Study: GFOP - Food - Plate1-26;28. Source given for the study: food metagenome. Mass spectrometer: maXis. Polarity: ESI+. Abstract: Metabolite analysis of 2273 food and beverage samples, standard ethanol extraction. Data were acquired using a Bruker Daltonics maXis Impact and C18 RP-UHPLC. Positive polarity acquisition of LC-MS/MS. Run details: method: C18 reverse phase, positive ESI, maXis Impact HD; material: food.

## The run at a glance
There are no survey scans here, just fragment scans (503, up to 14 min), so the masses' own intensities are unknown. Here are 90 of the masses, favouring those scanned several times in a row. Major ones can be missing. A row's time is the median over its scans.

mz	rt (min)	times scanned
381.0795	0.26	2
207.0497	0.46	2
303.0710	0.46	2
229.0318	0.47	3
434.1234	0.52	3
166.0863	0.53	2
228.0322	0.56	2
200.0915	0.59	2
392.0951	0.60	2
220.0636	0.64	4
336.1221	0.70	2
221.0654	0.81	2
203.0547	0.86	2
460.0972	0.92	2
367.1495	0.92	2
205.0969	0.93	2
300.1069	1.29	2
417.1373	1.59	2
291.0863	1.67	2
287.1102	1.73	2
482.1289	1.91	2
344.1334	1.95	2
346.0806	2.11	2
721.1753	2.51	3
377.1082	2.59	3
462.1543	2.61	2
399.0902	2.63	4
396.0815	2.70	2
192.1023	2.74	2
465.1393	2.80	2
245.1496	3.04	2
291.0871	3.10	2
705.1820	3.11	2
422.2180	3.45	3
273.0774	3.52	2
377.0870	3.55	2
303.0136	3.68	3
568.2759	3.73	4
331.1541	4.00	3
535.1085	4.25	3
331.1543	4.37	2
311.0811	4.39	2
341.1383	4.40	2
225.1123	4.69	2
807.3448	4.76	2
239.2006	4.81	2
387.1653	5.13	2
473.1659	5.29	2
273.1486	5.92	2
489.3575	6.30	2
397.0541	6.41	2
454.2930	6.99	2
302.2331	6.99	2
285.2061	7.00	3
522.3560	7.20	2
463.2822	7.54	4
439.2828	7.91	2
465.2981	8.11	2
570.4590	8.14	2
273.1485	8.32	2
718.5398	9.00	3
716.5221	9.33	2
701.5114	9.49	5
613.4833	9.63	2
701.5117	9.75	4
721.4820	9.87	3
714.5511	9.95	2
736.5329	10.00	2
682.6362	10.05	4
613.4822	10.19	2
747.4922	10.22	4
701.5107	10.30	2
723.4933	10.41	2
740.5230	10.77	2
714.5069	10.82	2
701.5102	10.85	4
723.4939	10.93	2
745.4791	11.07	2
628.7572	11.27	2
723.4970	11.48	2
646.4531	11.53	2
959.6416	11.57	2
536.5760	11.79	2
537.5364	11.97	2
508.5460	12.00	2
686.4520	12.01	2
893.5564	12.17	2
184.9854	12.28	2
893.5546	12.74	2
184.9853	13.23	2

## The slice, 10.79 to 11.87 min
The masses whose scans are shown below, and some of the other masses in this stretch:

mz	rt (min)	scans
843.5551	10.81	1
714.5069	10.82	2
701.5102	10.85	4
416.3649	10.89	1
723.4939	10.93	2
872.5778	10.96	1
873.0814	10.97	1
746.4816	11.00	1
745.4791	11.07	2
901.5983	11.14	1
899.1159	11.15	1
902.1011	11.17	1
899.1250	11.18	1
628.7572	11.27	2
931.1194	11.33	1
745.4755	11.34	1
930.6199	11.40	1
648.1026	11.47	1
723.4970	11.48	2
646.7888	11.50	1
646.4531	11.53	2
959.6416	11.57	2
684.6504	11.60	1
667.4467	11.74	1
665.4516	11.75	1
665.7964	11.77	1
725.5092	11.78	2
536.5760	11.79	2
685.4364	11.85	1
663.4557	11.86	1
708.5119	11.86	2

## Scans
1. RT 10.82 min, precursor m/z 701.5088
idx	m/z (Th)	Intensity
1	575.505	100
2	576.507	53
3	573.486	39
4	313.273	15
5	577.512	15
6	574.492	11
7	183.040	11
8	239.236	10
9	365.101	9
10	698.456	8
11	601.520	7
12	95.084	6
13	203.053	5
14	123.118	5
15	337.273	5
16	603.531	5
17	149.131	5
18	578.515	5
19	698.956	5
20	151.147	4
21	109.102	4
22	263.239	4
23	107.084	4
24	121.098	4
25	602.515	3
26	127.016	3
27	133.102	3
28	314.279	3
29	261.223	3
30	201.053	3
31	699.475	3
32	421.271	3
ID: Tentatively 1-palmitoyl-2-linoleoyl-glycero-3-phosphoethanol, CCCCCC=CCC=CCCCCCCCC(=O)OC(COC(=O)CCCCCCCCCCCCCCC)COP(=O)(O)OCC or a related isomer (C39H73O8P, [M+H]+). Class: Glycerophospholipids.
Peak assignments:
- 601.520 C39H69O4+
- 575.505 C37H67O4+
- 574.492 C37H66O4+•
- 573.486 C37H65O4+
- 337.273 C21H37O3+
- 313.273 C19H37O3+
- 239.236 C16H31O+

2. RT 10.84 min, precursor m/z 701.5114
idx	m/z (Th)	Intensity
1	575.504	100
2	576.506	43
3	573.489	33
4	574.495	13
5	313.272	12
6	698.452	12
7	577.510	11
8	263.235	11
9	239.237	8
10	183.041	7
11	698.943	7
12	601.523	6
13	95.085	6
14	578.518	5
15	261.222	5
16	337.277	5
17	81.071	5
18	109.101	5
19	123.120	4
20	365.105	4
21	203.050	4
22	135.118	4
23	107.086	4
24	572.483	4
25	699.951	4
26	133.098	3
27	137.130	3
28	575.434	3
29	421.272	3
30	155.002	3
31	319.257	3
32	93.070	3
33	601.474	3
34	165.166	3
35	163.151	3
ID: Tentatively 1-palmitoyl-2-linoleoyl-glycero-3-phosphoethanol, CCCCCC=CCC=CCCCCCCCC(=O)OC(COC(=O)CCCCCCCCCCCCCCC)COP(=O)(O)OCC or a related isomer (C39H73O8P, [M+H]+). Class: Glycerophospholipids.
Peak assignments:
- 575.504 C37H67O4+
- 573.489 C37H65O4+
- 263.235 C18H31O+
- 261.222 C18H29O+
- 239.237 C16H31O+
- 109.101 C8H13+
- 95.085 C7H11+

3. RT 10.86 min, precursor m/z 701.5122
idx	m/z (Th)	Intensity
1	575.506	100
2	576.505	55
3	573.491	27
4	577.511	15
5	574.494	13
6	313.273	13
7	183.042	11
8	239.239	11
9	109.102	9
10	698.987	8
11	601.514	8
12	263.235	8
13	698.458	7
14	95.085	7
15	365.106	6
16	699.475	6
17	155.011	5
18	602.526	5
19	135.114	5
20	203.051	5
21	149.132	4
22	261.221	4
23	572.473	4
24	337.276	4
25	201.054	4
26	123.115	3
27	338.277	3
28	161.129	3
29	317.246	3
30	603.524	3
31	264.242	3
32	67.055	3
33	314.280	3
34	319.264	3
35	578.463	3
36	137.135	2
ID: Tentatively 1-palmitoyl-2-linoleoyl-glycero-3-phosphoethanol, CCCCCC=CCC=CCCCCCCCC(=O)OC(COC(=O)CCCCCCCCCCCCCCC)COP(=O)(O)OCC or a related isomer (C39H73O8P, [M+H]+). Class: Glycerophospholipids.
Peak assignments:
- 575.506 C37H67O4+
- 574.494 C37H66O4+•
- 313.273 C19H37O3+
- 261.221 C18H29O+
- 183.042 C5H12O5P+
- 155.011 C3H8O5P+
- 149.132 C11H17+
- 109.102 C8H13+
- 95.085 C7H11+

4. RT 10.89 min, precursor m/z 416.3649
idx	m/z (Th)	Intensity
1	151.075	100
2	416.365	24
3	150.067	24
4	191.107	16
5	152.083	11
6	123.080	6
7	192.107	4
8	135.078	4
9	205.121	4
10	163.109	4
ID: Tentative formulas, best first: C24H51NO2P+ 0.12.

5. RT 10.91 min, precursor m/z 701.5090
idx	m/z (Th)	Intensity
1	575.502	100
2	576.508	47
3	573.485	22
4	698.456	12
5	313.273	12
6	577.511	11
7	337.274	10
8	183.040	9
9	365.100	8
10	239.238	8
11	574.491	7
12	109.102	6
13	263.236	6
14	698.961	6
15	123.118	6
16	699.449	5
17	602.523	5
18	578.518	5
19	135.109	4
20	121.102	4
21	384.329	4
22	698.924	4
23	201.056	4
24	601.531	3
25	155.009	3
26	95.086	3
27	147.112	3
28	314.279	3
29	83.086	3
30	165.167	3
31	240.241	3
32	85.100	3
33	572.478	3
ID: Tentatively 1-palmitoyl-2-linoleoyl-glycero-3-phosphoethanol, CCCCCC=CCC=CCCCCCCCC(=O)OC(COC(=O)CCCCCCCCCCCCCCC)COP(=O)(O)OCC or a related isomer (C39H73O8P, [M+H]+). Class: Glycerophospholipids.
Peak assignments:
- 575.502 C37H67O4+
- 573.485 C37H65O4+
- 337.274 C21H37O3+
- 313.273 C19H37O3+
- 263.236 C18H31O+
- 123.118 C9H15+
- 109.102 C8H13+

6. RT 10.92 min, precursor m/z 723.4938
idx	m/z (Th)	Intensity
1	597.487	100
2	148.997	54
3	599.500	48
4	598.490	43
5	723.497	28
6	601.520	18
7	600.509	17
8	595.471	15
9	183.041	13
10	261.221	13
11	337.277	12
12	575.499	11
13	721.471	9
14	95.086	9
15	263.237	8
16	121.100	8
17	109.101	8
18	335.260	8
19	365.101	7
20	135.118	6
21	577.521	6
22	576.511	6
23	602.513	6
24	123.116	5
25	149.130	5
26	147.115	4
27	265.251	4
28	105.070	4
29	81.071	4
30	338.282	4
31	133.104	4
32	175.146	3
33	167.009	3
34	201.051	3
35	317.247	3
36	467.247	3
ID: Comes out with scan 1, and together they fit one molecule, C39H73O8P, as [M+H]+ there and [M+Na]+ here. Going by this scan only: Tentatively CCCCCC=CCC=CCCCCCCCC(=O)OCC(COP(=O)(O)OCC)OC(=O)CCCCCCCCCCCCCCC or a related isomer (C39H73O8P, [M+Na]+). Class: Glycerophospholipids. This ion alone may not settle the call.
Peak assignments:
- 723.497 precursor
- 599.500 C37H68NaO4+
- 577.521 C37H69O4+
- 575.499 C35H68NaO4+
- 265.251 C16H34NaO+
- 263.237 C18H31O+
- 261.221 C18H29O+
- 148.997 C2H7NaO4P+
- 135.118 C10H15+
- 123.116 C9H15+
- 109.101 C8H13+
- 105.070 C8H9+
- 95.086 C7H11+

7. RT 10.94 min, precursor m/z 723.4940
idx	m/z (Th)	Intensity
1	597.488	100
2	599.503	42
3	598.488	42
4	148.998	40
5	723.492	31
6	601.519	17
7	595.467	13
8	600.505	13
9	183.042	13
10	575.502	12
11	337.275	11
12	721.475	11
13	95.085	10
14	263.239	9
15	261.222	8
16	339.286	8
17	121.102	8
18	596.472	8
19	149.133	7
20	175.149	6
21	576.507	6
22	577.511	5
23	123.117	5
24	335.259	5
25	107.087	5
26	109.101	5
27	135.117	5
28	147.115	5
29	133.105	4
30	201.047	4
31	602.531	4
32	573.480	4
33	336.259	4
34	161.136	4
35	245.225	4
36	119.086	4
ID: Comes out with scan 1, and together they fit one molecule, C39H73O8P, as [M+H]+ there and [M+Na]+ here. Going by this scan only: Tentatively CCCCCC=CCC=CCCCCCCCC(=O)OCC(COP(=O)(O)OCC)OC(=O)CCCCCCCCCCCCCCC or a related isomer (C39H73O8P, [M+Na]+). Class: Glycerophospholipids. This ion alone may not settle the call.
Peak assignments:
- 723.492 precursor
- 601.519 C37H70NaO4+
- 599.503 C37H68NaO4+
- 339.286 C19H40NaO3+
- 337.275 C21H37O3+
- 335.259 C21H35O3+
- 261.222 C18H29O+
- 149.133 C11H17+
- 148.998 C2H7NaO4P+
- 135.117 C10H15+
- 123.117 C9H15+
- 121.102 C9H13+
- 109.101 C8H13+
- 95.085 C7H11+

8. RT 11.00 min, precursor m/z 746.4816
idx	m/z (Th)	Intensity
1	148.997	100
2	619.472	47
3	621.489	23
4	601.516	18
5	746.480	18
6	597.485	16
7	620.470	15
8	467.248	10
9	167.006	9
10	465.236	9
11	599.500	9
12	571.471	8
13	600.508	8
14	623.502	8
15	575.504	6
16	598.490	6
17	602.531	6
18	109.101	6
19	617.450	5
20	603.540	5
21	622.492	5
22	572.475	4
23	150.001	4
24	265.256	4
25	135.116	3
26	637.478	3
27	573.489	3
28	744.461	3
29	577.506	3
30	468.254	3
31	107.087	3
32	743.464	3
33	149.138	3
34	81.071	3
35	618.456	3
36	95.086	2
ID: C41H71NaO8P+; most likely C41H71O8P as [M+Na]+. No structure assigned. Class: Glycerophospholipids. The selected precursor is its M+1 isotope peak.

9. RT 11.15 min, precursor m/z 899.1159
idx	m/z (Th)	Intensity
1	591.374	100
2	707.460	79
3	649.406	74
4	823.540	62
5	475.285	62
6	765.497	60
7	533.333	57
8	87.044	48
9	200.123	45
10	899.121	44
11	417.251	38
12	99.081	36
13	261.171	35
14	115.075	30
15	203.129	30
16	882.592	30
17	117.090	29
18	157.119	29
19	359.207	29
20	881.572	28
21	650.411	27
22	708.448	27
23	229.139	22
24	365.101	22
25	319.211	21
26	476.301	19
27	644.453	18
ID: By mass alone: 115.075 C6H11O2+, 99.081 C6H11O+, 87.044 C4H7O2+.

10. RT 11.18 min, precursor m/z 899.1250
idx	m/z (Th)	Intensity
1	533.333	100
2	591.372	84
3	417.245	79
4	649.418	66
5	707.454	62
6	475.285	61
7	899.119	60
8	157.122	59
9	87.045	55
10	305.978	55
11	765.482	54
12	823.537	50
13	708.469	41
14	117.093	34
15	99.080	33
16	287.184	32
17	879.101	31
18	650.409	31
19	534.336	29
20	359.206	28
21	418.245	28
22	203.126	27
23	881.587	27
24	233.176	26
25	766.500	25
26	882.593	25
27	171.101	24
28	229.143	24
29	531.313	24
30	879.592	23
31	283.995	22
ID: By mass alone: 157.122 C9H17O2+, 99.080 C6H11O+, 87.045 C4H7O2+.

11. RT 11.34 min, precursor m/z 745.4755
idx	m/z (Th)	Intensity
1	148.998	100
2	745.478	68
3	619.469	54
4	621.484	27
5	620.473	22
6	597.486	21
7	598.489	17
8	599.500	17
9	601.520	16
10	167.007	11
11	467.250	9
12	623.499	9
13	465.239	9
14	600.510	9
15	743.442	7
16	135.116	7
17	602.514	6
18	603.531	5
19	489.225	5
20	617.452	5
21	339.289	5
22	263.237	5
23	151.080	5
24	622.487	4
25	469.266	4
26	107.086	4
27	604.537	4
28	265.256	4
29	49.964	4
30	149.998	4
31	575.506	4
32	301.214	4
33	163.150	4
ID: C41H71NaO8P+; most likely C41H71O8P as [M+Na]+. No structure assigned. A better scan would help confirm this.
Peak assignments:
- 745.478 precursor
- 623.499 C39H68NaO4+
- 621.484 C39H66NaO4+
- 601.520 C39H69O4+
- 339.289 C21H39O3+
- 263.237 C18H31O+
- 167.007 C2H9NaO5P+
- 148.998 C2H7NaO4P+
- 135.116 C10H15+
- 107.086 C8H11+

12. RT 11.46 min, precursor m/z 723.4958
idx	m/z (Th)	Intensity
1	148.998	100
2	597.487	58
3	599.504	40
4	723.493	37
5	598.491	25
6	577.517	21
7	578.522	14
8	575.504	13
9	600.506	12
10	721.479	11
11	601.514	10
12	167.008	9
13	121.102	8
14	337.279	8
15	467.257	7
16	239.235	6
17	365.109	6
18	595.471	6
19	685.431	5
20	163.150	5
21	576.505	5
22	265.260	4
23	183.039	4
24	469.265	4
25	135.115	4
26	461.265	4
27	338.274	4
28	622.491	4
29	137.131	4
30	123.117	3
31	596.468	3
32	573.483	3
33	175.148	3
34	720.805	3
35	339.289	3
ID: Composition C41H72O8P+; not identified further. A better scan would help confirm this.

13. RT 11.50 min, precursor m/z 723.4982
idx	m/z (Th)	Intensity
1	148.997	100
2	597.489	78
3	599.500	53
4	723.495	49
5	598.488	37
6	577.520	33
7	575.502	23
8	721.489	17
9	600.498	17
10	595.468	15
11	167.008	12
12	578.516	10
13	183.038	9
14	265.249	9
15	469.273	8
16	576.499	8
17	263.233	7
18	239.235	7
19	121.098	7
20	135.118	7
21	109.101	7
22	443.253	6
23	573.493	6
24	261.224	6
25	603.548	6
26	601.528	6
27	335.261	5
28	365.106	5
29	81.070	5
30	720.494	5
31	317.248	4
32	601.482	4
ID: Composition C41H72O8P+; not identified further. A better scan would help confirm this.

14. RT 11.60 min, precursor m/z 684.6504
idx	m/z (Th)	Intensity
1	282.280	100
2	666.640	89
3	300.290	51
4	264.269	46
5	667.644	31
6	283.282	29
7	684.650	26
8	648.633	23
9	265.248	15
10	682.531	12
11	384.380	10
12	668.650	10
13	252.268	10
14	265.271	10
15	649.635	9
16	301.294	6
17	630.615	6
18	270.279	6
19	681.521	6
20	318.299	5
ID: Tentatively the lipid Cer 42:0;O4 (C42H85NO5, [M+H]+).
Peak assignments:
- 684.650 precursor
- 666.640 C42H84NO4+
- 630.615 C42H80NO2+
- 318.299 C18H40NO3+
- 300.290 C18H38NO2+
- 282.280 C18H36NO+
- 270.279 C17H36NO+
- 264.269 C18H34N+
- 252.268 C17H34N+

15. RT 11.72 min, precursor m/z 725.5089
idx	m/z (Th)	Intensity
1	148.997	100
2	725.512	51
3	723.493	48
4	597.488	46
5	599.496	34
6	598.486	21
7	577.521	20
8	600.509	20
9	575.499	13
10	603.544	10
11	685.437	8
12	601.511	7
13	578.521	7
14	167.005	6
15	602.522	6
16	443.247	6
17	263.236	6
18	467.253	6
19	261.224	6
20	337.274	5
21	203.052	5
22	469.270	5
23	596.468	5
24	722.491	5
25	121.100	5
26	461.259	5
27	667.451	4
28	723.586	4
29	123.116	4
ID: C39H75NaO8P+; most likely C39H75O8P as [M+Na]+. No structure assigned. Class: Glycerophospholipids.
Peak assignments:
- 725.512 precursor
- 577.521 C37H69O4+
- 575.499 C35H68NaO4+
- 469.270 C23H43NaO6P+
- 467.253 C23H41NaO6P+
- 337.274 C21H37O3+
- 263.236 C18H31O+
- 148.997 C2H7NaO4P+
- 121.100 C9H13+

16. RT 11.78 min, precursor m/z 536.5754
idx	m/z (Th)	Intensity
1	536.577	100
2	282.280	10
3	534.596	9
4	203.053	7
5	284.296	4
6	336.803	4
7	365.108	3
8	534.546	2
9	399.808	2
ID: Tentative composition C36H74NO+. A better scan would help confirm this.

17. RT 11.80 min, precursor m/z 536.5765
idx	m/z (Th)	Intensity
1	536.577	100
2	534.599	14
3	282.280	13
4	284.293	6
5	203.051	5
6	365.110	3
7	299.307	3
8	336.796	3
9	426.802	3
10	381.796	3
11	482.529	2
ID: Tentative composition C36H74NO+. A better scan would help confirm this.

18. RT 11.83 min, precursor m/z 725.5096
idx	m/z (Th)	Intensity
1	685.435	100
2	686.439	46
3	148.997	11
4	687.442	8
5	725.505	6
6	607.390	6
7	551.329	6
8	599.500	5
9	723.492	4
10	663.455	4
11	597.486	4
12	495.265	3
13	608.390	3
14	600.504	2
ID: Tentative composition C39H75NaO8P+. Some main peaks are unassigned, so the spectrum may be mixed.

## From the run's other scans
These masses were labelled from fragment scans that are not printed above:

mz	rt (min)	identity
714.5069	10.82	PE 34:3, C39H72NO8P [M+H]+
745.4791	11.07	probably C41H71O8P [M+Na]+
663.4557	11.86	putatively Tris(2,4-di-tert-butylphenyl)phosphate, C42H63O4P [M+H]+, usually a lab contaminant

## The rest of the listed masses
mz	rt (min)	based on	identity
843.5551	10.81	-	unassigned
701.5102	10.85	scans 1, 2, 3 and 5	tentatively 1-palmitoyl-2-linoleoyl-glycero-3-phosphoethanol or an isomer, C39H73O8P [M+H]+
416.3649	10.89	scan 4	unassigned
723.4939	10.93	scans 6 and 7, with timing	tentatively CCCCCC=CCC=CCCCCCCCC(=O)OCC(COP(=O)(O)OCC)OC(=O)CCCCCCCCCCCCCCC or an isomer, C39H73O8P [M+Na]+, though it may just be [M+Na]+ of the molecule that gives 701.5102 (C39H73O8P)
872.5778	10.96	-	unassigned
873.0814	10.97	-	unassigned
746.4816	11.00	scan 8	perhaps an isotope peak of C41H71NaO8P+
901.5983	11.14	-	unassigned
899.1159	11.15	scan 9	unassigned
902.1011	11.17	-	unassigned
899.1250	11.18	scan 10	unassigned
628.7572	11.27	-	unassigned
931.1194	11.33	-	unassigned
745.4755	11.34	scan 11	probably C41H71O8P [M+Na]+
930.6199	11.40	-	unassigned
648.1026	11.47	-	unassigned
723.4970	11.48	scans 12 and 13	probably C41H72O8P+
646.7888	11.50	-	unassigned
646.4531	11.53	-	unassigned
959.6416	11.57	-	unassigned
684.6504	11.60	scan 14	tentatively Cer 42:0;O4, C42H85NO5 [M+H]+
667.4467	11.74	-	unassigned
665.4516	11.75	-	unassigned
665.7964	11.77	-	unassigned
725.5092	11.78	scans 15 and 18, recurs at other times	probably C39H75O8P [M+Na]+ (perhaps background, or a peak's tail)
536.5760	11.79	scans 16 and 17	tentatively C36H74NO+
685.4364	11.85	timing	probably [M+Na]+ of the molecule that gives 663.4557 (putatively Tris(2,4-di-tert-butylphenyl)phosphate), usually a lab contaminant
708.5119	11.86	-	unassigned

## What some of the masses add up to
- At 11.86 min, 2 masses probably come from one molecule, putatively Tris(2,4-di-tert-butylphenyl)phosphate (C42H63O4P), usually a lab contaminant: 663.4557 [M+H]+ and 685.4364 [M+Na]+.